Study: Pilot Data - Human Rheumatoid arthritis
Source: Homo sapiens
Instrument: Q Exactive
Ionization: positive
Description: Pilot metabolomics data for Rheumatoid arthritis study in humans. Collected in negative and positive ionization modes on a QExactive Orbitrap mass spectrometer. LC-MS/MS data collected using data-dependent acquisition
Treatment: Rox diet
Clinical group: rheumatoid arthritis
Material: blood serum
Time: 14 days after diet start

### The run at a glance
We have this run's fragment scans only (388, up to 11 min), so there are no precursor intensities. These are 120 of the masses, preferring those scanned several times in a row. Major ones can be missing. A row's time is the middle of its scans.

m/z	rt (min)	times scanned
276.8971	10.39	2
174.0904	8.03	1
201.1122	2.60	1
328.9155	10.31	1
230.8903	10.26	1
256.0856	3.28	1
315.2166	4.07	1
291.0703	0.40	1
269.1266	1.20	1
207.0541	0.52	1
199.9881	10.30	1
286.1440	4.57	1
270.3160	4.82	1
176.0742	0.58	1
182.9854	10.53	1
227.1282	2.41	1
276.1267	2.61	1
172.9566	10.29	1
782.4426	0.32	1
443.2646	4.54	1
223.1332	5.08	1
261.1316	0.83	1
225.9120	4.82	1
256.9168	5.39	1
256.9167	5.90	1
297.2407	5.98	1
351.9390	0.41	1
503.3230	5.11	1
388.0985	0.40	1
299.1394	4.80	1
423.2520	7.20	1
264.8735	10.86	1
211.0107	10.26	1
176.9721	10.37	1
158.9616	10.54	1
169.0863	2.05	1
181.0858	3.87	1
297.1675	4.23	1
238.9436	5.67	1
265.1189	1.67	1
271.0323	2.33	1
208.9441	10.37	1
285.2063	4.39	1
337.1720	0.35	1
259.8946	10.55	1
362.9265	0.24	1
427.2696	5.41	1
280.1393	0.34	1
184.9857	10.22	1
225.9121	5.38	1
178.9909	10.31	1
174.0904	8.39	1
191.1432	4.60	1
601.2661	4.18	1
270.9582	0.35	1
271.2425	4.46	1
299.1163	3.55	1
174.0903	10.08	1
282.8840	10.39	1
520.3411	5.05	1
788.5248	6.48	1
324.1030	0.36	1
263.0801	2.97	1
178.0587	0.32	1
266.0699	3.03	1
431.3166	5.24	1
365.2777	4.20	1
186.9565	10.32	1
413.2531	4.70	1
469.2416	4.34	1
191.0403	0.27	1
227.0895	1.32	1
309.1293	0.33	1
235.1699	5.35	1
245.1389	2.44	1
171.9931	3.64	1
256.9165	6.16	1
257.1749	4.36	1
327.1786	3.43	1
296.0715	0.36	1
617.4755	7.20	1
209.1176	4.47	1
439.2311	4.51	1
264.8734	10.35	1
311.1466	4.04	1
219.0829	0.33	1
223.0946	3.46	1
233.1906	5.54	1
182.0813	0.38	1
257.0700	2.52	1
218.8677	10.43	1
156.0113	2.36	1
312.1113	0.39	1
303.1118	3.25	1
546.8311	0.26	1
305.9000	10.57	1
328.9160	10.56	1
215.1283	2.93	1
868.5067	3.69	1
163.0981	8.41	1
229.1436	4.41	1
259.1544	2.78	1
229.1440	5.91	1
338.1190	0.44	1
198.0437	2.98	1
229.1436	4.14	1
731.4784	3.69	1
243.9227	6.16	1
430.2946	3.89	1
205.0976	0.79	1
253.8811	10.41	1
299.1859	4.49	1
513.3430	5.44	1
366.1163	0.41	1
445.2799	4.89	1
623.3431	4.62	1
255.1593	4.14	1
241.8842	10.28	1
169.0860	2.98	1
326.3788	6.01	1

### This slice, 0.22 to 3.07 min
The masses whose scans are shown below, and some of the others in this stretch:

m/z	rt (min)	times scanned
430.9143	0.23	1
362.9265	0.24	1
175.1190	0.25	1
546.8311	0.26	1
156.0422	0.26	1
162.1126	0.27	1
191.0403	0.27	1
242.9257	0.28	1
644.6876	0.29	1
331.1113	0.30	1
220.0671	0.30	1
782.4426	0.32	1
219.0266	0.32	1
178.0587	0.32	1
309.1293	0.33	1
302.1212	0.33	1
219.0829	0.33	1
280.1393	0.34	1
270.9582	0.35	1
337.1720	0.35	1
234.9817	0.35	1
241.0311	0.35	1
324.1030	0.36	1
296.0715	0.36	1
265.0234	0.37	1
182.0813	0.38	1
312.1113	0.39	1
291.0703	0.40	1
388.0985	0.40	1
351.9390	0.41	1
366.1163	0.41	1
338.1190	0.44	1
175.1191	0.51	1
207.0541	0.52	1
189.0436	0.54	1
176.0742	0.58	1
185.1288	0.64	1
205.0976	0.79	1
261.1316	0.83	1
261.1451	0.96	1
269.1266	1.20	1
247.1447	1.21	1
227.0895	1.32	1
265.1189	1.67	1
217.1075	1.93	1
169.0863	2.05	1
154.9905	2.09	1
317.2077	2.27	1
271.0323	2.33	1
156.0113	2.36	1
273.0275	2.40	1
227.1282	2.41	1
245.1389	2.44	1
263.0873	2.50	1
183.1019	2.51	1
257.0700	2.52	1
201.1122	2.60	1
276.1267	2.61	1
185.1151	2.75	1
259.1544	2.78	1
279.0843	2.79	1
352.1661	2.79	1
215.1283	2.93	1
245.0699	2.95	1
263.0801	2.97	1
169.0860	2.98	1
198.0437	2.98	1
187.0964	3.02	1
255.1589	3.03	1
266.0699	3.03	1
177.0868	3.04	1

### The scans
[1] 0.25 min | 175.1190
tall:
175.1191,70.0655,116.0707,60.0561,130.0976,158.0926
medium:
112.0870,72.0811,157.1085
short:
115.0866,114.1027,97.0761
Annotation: Level 2: Arginine | C6H14N4O2 | [M+H]+ | N=C(N)NCCCC(N)C(=O)O. Class: Carboxylic acids and derivatives.
Peaks:
- 70.0655 C4H8N+
- 72.0811 C4H10N+
- 112.0870 C5H10N3+ (CH5NO2 lost)
- 114.1027 C5H12N3+ (CH3NO2 lost)
- 115.0866 C5H11N2O+ (CH4N2O lost)
- 116.0707 C5H10NO2+ (piece *CCCC(N)C(=O)O)
- 130.0976 C5H12N3O+ (CH3NO lost)
- 157.1085 C6H13N4O+ (H2O lost)
- 158.0926 C6H12N3O2+ (NH3 lost)
- 175.1191 C6H15N4O2+ precursor

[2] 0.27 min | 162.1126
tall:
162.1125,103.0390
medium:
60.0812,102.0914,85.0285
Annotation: The ion is C7H16NO3+.
Peaks:
- 60.0812 C3H10N+
- 85.0285 C4H5O2+
- 102.0914 C5H12NO+ (C2H4O2 lost)
- 103.0390 C4H7O3+ (C3H9N lost)
- 162.1125 C7H16NO3+ precursor

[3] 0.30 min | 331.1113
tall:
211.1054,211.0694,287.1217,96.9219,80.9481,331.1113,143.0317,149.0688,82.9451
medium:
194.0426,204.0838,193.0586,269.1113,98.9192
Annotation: C11H20N2NaO8+; most likely C11H20N2O8 as [M+Na]+. No structure assigned. Likely class: Carboxylic acids and derivatives.
Possible structures for C11H20N2O8 [M+Na]+ (probability):
- NC(=O)CCC(NC(C=O)C(O)C(O)C(O)CO)C(=O)O (in silico) 14%
- NC(CCC(=O)NC(C=O)C(O)C(O)C(O)CO)C(=O)O 4%
- other 82%
Peaks:
- 143.0317 C4H8NaO4+
- 149.0688 C6H10N2NaO+
- 193.0586 C7H10N2NaO3+
- 194.0426 C7H9NNaO4+
- 204.0838 C6H15NNaO5+
- 211.0694 C7H12N2NaO4+
- 211.1054 C8H16N2NaO3+
- 269.1113 C10H18N2NaO5+ (CH2O3 lost)
- 287.1217 C10H20N2NaO6+ (CO2 lost)
- 331.1113 C11H20N2NaO8+ precursor

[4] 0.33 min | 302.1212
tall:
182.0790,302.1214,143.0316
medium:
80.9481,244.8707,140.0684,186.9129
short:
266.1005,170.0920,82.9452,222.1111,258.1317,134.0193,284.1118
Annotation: C11H21NNaO7+; most likely C11H21NO7 as [M+Na]+. No structure assigned. This scan alone may not settle the call.
Peaks:
- 140.0684 C5H11NNaO2+
- 143.0316 C4H8NaO4+
- 182.0790 C7H13NNaO3+
- 302.1214 C11H21NNaO7+ precursor

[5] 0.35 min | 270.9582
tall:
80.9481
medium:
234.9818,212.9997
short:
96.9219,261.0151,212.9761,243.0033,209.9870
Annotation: Likely inorganic or metal-containing ion.

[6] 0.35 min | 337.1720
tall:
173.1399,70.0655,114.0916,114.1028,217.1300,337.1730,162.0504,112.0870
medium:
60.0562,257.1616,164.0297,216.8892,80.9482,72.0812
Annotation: Ion formula probably C12H25N4O7+.
Peaks:
- 70.0655 C4H8N+
- 72.0812 C4H10N+
- 112.0870 C5H10N3+
- 114.0916 C6H12NO+
- 114.1028 C5H12N3+
- 162.0504 C4H8N3O4+
- 164.0297 C3H6N3O5+
- 173.1399 C7H17N4O+
- 217.1300 C8H17N4O3+
- 257.1616 C11H21N4O3+ (CH4O4 lost)
- 337.1730 C12H25N4O7+ precursor

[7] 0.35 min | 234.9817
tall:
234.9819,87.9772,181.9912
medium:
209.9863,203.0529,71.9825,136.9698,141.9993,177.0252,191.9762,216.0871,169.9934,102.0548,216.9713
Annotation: No confident formula. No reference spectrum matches.

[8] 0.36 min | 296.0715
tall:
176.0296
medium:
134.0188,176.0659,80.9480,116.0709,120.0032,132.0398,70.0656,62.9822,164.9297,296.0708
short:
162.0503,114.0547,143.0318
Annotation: Neutral losses: C6H10O5 to 134.0188. By mass alone: 116.0709 C5H10NO2+, 70.0656 C4H8N+. Formula candidates: C12H14N3O4S+, score 0.12. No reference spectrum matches.

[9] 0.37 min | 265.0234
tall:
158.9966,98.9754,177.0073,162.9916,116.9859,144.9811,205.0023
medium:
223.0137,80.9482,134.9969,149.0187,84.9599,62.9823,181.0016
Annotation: Likely calcium adduct ion: CaC7H13O8+.

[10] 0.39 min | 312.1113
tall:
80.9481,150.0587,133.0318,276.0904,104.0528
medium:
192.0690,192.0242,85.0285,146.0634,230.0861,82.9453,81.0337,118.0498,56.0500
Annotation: Ion formula probably C11H22NO7S+.
Possible structures for C11H21NO7S [M+H]+ (probability):
- CSCCC(NC1(CO)OC(CO)C(O)C1O)C(=O)O 8%
- CSCCC(NC1OC(CO)C(O)C(O)C1O)C(=O)O (in silico) 5%
- CSCCC(NC(C=O)C(O)C(O)C(O)CO)C(=O)O (in silico) 3%
- other 84%
Peaks:
- 56.0500 C3H6N+
- 81.0337 C5H5O+
- 85.0285 C4H5O2+
- 104.0528 C4H10NS+
- 118.0498 C4H8NO3+
- 133.0318 C5H9O2S+
- 146.0634 C6H12NOS+
- 150.0587 C5H12NO2S+
- 192.0242 C10H8O2S+•
- 192.0690 C7H14NO3S+
- 276.0904 C11H18NO5S+ (2 H2O lost)

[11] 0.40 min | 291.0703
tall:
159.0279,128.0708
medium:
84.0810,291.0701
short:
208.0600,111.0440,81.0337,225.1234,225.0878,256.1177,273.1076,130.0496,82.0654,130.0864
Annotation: Tentatively Inosine, O=c1nc[nH]c2c1ncn2C1OC(CO)C(O)C1O or a related isomer (C10H12N4O5, [M+Na]+).
Possible structures for C10H12N4O5 [M+Na]+ (probability):
- Inosine, O=c1nc[nH]c2c1ncn2C1OC(CO)C(O)C1O 37%
- Allopurinol riboside, OCC1OC(n2ncc3c(O)ncnc32)C(O)C1O 8%
- other 55%
Peaks:
- 84.0810 C5H10N+
- 128.0708 C6H10NO2+
- 159.0279 C5H4N4NaO+
- 291.0701 C10H12N4NaO5+ precursor

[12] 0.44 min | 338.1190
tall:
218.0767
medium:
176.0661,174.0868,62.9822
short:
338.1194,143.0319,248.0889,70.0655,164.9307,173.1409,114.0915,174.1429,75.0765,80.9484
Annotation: Neutral losses: C6H10O5 to 176.0661. By mass alone: 174.0868 C6H12N3O3+. No confident formula. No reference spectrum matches.

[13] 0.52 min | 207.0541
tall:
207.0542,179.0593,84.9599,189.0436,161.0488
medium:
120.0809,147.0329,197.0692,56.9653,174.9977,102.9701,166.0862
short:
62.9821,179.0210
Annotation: Likely calcium adduct ion: CaC6H15O5+.

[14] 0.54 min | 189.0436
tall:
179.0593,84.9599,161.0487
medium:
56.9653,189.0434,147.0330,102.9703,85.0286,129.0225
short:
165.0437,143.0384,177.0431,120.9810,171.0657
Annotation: Likely calcium adduct ion: CaC6H13O4+.

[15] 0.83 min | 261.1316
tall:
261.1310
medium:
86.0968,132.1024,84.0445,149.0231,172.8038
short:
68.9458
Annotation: By mass alone: 132.1024 C6H14NO2+, 86.0968 C5H12N+, 84.0445 C4H6NO+. No confident formula. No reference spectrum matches.

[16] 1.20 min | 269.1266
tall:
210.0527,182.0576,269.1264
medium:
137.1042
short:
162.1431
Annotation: C14H18N2NaO2+; most likely C14H18N2O2 as [M+Na]+. No structure assigned.
Peaks:
- 137.1042 C6H14N2Na+
- 182.0576 C10H9NNaO+ (C4H9NO lost)
- 210.0527 C11H9NNaO2+ (C3H9N lost)
- 269.1264 C14H18N2NaO2+ precursor

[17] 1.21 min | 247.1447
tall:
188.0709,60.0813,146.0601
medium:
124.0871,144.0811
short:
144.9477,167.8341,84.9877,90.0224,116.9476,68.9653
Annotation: Comes out with scan 16, and the two masses fit one molecule, C14H18N2O2, as [M+Na]+ there and [M+H]+ here. Going by this scan only: Likely Hypaphorine, C[N+](C)(C)C(Cc1c[nH]c2ccccc12)C(=O)O (C14H19N2O2, [M]+). Likely class: Carboxylic acids and derivatives.
Possible structures for C14H19N2O2 [M]+ (probability):
- Hypaphorine, C[N+](C)(C)C(Cc1c[nH]c2ccccc12)C(=O)O 89%
- other 11%
Peaks:
- 60.0813 C3H10N+ protonated trimethylamine
- 144.0811 C10H10N+
- 146.0601 C9H8NO+
- 188.0709 C11H10NO2+ (piece *C(Cc1c[nH]c2ccccc12)C(=O)O)

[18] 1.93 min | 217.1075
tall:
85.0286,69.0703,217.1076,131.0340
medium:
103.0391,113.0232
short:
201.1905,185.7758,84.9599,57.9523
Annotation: C10H17O5+; most likely C10H16O5 as [M+H]+. No structure assigned.
Peaks:
- 69.0703 C5H9+
- 85.0286 C4H5O2+
- 103.0391 C4H7O3+
- 113.0232 C5H5O3+
- 131.0340 C5H7O4+ (C5H10O lost)
- 217.1076 C10H17O5+ precursor

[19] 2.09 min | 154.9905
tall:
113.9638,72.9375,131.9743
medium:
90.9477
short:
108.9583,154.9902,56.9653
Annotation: Likely inorganic or metal-containing ion.

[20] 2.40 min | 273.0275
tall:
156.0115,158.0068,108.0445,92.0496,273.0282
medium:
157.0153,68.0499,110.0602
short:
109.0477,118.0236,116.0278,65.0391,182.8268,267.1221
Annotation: By mass alone: 110.0602 C6H8NO+, 108.0445 C6H6NO+, 92.0496 C6H6N+, 68.0499 C4H6N+. No confident formula. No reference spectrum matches.

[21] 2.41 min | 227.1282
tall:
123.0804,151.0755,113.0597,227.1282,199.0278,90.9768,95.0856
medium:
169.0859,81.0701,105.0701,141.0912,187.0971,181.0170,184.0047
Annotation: C12H19O4+; most likely C12H18O4 as [M+H]+. No structure assigned.
Peaks:
- 81.0701 C6H9+
- 95.0856 C7H11+
- 105.0701 C8H9+
- 113.0597 C6H9O2+
- 123.0804 C8H11O+
- 141.0912 C8H13O2+ (C4H6O2 lost)
- 151.0755 C9H11O2+ (C3H8O2 lost)
- 169.0859 C9H13O3+ (C3H6O lost)
- 187.0971 C9H15O4+ (C3H4 lost)
- 227.1282 C12H19O4+ precursor

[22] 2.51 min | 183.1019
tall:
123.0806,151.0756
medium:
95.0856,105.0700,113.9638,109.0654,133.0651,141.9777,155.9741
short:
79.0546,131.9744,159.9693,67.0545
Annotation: C10H15O3+; most likely C10H14O3 as [M+H]+. No structure assigned.
Peaks:
- 79.0546 C6H7+
- 95.0856 C7H11+ (C3H4O3 lost)
- 105.0700 C8H9+ (C2H6O3 lost)
- 109.0654 C7H9O+ (C3H6O2 lost)
- 123.0806 C8H11O+ (C2H4O2 lost)
- 133.0651 C9H9O+
- 151.0756 C9H11O2+ (CH4O lost)

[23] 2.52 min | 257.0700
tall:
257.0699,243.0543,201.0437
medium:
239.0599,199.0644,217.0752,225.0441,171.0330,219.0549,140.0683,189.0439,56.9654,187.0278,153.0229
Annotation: Neutral losses: H2O to 239.0599, CH4O to 225.0441. No confident formula. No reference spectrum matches.

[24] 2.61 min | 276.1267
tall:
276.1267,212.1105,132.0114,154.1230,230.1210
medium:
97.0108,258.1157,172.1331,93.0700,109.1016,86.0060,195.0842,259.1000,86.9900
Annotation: Tentatively 2-(7-carboxyheptyl)-1,3-thiazolidine-4-carboxylic acid, O=C(O)CCCCCCCC1NC(C(=O)O)CS1 (C12H21NO4S, [M+H]+). Likely class: Carboxylic acids and derivatives.
Possible structures for C12H21NO4S [M+H]+ (probability):
- 2-(7-carboxyheptyl)-1,3-thiazolidine-4-carboxylic acid, O=C(O)CCCCCCCC1NC(C(=O)O)CS1 68%
- other 32%
Peaks:
- 86.0060 C3H4NS+
- 86.9900 C3H3OS+
- 93.0700 C7H9+
- 97.0108 C5H5S+
- 109.1016 C8H13+
- 132.0114 C4H6NO2S+
- 154.1230 C9H16NO+
- 172.1331 C9H18NO2+
- 195.0842 C11H15OS+
- 212.1105 C11H18NOS+ (CH2O2 + H2O lost)
- 230.1210 C11H20NO2S+ (CH2O2 lost)
- 258.1157 C12H20NO3S+ (H2O lost)
- 259.1000 C12H19O4S+ (NH3 lost)
- 276.1267 C12H22NO4S+ precursor

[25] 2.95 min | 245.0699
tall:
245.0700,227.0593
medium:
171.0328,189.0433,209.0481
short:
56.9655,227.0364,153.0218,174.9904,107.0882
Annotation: Likely metal adduct ion.

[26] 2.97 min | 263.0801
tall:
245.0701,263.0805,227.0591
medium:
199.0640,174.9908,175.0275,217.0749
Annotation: Likely metal adduct ion.

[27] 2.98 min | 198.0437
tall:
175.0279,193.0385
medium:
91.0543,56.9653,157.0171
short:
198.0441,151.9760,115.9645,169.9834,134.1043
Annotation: Likely metal adduct ion.

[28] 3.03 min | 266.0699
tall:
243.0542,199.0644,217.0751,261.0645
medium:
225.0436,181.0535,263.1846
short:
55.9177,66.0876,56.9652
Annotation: Likely metal adduct ion.

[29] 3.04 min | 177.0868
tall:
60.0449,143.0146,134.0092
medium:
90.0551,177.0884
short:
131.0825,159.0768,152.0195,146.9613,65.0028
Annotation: Ion formula probably C6H13N2O4+. Possibly formed in the source.
Peaks:
- 60.0449 C2H6NO+
- 90.0551 C3H8NO2+ (C3H5NO2 lost)
- 131.0825 C5H11N2O2+ (CH2O2 lost)
- 159.0768 C6H11N2O3+ (H2O lost)
- 177.0884 C6H13N2O4+ precursor

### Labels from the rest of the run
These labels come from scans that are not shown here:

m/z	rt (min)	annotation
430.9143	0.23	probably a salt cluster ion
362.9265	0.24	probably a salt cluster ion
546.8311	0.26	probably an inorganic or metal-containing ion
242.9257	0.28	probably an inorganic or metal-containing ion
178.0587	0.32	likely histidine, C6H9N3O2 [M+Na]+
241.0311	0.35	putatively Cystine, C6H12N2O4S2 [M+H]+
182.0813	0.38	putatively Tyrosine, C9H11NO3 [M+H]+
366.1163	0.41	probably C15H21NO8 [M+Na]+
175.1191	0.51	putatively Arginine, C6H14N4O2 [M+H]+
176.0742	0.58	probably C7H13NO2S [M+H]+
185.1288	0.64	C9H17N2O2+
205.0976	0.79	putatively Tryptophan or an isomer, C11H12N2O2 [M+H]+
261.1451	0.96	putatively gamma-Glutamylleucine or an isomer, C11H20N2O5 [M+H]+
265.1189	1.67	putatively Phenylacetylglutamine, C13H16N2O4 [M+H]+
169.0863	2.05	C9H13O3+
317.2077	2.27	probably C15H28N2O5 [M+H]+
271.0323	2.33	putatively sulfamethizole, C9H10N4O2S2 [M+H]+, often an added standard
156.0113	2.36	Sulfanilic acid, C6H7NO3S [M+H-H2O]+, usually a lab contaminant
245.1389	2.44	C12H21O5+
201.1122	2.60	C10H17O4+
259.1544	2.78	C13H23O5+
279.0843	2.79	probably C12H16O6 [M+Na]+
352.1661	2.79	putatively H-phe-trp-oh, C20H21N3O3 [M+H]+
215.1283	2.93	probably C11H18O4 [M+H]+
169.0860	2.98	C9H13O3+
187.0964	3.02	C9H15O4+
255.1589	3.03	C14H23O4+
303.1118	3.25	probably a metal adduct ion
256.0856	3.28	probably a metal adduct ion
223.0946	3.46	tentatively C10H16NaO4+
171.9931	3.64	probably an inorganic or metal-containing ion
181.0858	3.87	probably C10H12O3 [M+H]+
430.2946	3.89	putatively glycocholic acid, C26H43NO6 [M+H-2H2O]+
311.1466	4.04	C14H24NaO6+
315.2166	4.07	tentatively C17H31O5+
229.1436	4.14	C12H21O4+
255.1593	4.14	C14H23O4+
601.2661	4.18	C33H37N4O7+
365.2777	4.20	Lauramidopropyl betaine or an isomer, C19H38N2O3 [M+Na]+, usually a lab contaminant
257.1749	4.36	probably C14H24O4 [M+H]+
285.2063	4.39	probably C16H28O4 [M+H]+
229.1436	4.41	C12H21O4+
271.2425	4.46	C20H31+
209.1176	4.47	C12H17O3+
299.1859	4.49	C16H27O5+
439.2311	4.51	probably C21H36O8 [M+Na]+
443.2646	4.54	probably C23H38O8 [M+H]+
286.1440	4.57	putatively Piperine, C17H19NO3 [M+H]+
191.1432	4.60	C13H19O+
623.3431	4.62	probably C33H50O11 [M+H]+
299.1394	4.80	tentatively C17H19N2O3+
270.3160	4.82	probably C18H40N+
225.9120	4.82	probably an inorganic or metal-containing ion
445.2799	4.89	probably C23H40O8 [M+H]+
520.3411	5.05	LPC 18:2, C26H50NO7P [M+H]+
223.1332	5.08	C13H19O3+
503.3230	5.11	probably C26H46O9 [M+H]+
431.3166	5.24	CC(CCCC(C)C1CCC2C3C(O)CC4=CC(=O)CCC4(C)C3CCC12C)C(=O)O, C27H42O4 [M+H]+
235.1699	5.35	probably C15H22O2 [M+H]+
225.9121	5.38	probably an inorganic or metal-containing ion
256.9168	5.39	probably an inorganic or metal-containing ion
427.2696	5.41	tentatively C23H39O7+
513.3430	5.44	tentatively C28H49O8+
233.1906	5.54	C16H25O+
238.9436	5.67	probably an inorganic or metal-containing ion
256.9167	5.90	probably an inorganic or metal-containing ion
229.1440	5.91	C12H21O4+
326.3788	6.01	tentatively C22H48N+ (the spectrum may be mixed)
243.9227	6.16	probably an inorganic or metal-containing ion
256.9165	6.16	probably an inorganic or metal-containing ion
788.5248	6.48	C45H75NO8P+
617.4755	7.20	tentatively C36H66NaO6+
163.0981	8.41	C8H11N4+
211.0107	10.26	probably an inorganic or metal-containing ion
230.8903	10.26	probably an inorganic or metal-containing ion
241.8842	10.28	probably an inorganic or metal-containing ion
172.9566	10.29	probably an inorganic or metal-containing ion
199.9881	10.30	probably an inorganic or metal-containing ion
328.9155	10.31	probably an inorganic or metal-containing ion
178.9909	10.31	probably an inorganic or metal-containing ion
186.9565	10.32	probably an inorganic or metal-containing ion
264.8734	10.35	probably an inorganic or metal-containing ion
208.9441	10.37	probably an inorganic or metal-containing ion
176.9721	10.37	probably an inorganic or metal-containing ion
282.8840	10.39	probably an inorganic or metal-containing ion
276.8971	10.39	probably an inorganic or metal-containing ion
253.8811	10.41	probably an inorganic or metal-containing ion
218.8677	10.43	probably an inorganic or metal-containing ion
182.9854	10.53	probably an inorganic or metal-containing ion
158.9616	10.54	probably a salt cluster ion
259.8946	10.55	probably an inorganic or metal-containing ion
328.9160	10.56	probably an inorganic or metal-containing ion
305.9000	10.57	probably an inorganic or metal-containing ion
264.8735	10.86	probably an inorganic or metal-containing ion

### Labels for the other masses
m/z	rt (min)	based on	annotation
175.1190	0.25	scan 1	putatively Arginine, C6H14N4O2 [M+H]+
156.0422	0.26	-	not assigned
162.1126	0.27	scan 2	C7H16NO3+
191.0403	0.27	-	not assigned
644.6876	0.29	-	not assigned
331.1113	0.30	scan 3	probably C11H20N2O8 [M+Na]+
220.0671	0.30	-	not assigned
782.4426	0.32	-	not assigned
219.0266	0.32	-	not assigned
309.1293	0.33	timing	probably [M+H]+ of the molecule that gives 331.1113 (C11H20N2O8)
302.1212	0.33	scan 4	probably C11H21NO7 [M+Na]+
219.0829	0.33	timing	probably [M+2Na-H]+ of the molecule that gives 175.1190 (putatively Arginine)
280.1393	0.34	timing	probably [M+H]+ of the molecule that gives 302.1212 (C11H21NO7)
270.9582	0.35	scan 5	probably an inorganic or metal-containing ion
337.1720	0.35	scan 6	tentatively C12H25N4O7+
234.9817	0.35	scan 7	not assigned
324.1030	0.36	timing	probably [M+2Na-H]+ of the molecule that gives 302.1212 (C11H21NO7)
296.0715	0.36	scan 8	not assigned
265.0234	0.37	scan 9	probably a calcium adduct ion
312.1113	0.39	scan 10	tentatively C11H22NO7S+
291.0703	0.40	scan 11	tentatively Inosine or an isomer, C10H12N4O5 [M+Na]+
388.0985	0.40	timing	probably [M+2Na-H]+ of the molecule that gives 366.1163 (C15H21NO8)
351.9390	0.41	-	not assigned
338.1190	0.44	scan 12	not assigned
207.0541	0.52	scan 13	probably a calcium adduct ion
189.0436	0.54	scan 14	probably a calcium adduct ion
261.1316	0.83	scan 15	not assigned
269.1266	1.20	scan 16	probably C14H18N2O2 [M+Na]+
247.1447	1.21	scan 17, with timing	likely Hypaphorine, C14H19N2O2 [M]+, though it may just be [M+H]+ of the molecule that gives 269.1266 (C14H18N2O2)
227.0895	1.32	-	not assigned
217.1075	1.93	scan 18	probably C10H16O5 [M+H]+
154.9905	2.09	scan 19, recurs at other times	probably an inorganic or metal-containing ion (perhaps background, or a peak's tail)
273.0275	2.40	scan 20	not assigned
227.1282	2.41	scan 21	probably C12H18O4 [M+H]+
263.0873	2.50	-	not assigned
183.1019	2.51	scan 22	probably C10H14O3 [M+H]+
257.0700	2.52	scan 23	not assigned
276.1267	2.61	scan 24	tentatively 2-(7-carboxyheptyl)-1,3-thiazolidine-4-carboxylic acid, C12H21NO4S [M+H]+
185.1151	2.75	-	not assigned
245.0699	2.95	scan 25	probably a metal adduct ion
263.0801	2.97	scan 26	probably a metal adduct ion
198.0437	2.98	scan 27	probably a metal adduct ion
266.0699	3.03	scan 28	probably a metal adduct ion
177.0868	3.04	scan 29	tentatively C6H13N2O4+
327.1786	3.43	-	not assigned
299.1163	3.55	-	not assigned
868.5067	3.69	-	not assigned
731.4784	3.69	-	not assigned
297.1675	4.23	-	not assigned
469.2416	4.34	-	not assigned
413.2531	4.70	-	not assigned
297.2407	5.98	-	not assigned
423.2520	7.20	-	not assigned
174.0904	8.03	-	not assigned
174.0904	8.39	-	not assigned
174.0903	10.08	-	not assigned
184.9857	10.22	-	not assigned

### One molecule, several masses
- At 0.25 min, 2 masses probably come from one molecule, putatively Arginine (C6H14N4O2): 175.1190 [M+H]+ and 219.0829 [M+2Na-H]+.
- At 0.30 min, 2 masses probably come from one molecule, C11H20N2O8: 331.1113 [M+Na]+ and 309.1293 [M+H]+.
- At 0.33 min, 3 masses probably come from one molecule, C11H21NO7: 302.1212 [M+Na]+, 280.1393 [M+H]+ and 324.1030 [M+2Na-H]+.
- At 0.41 min, 2 masses probably come from one molecule, C15H21NO8: 366.1163 [M+Na]+ and 388.0985 [M+2Na-H]+.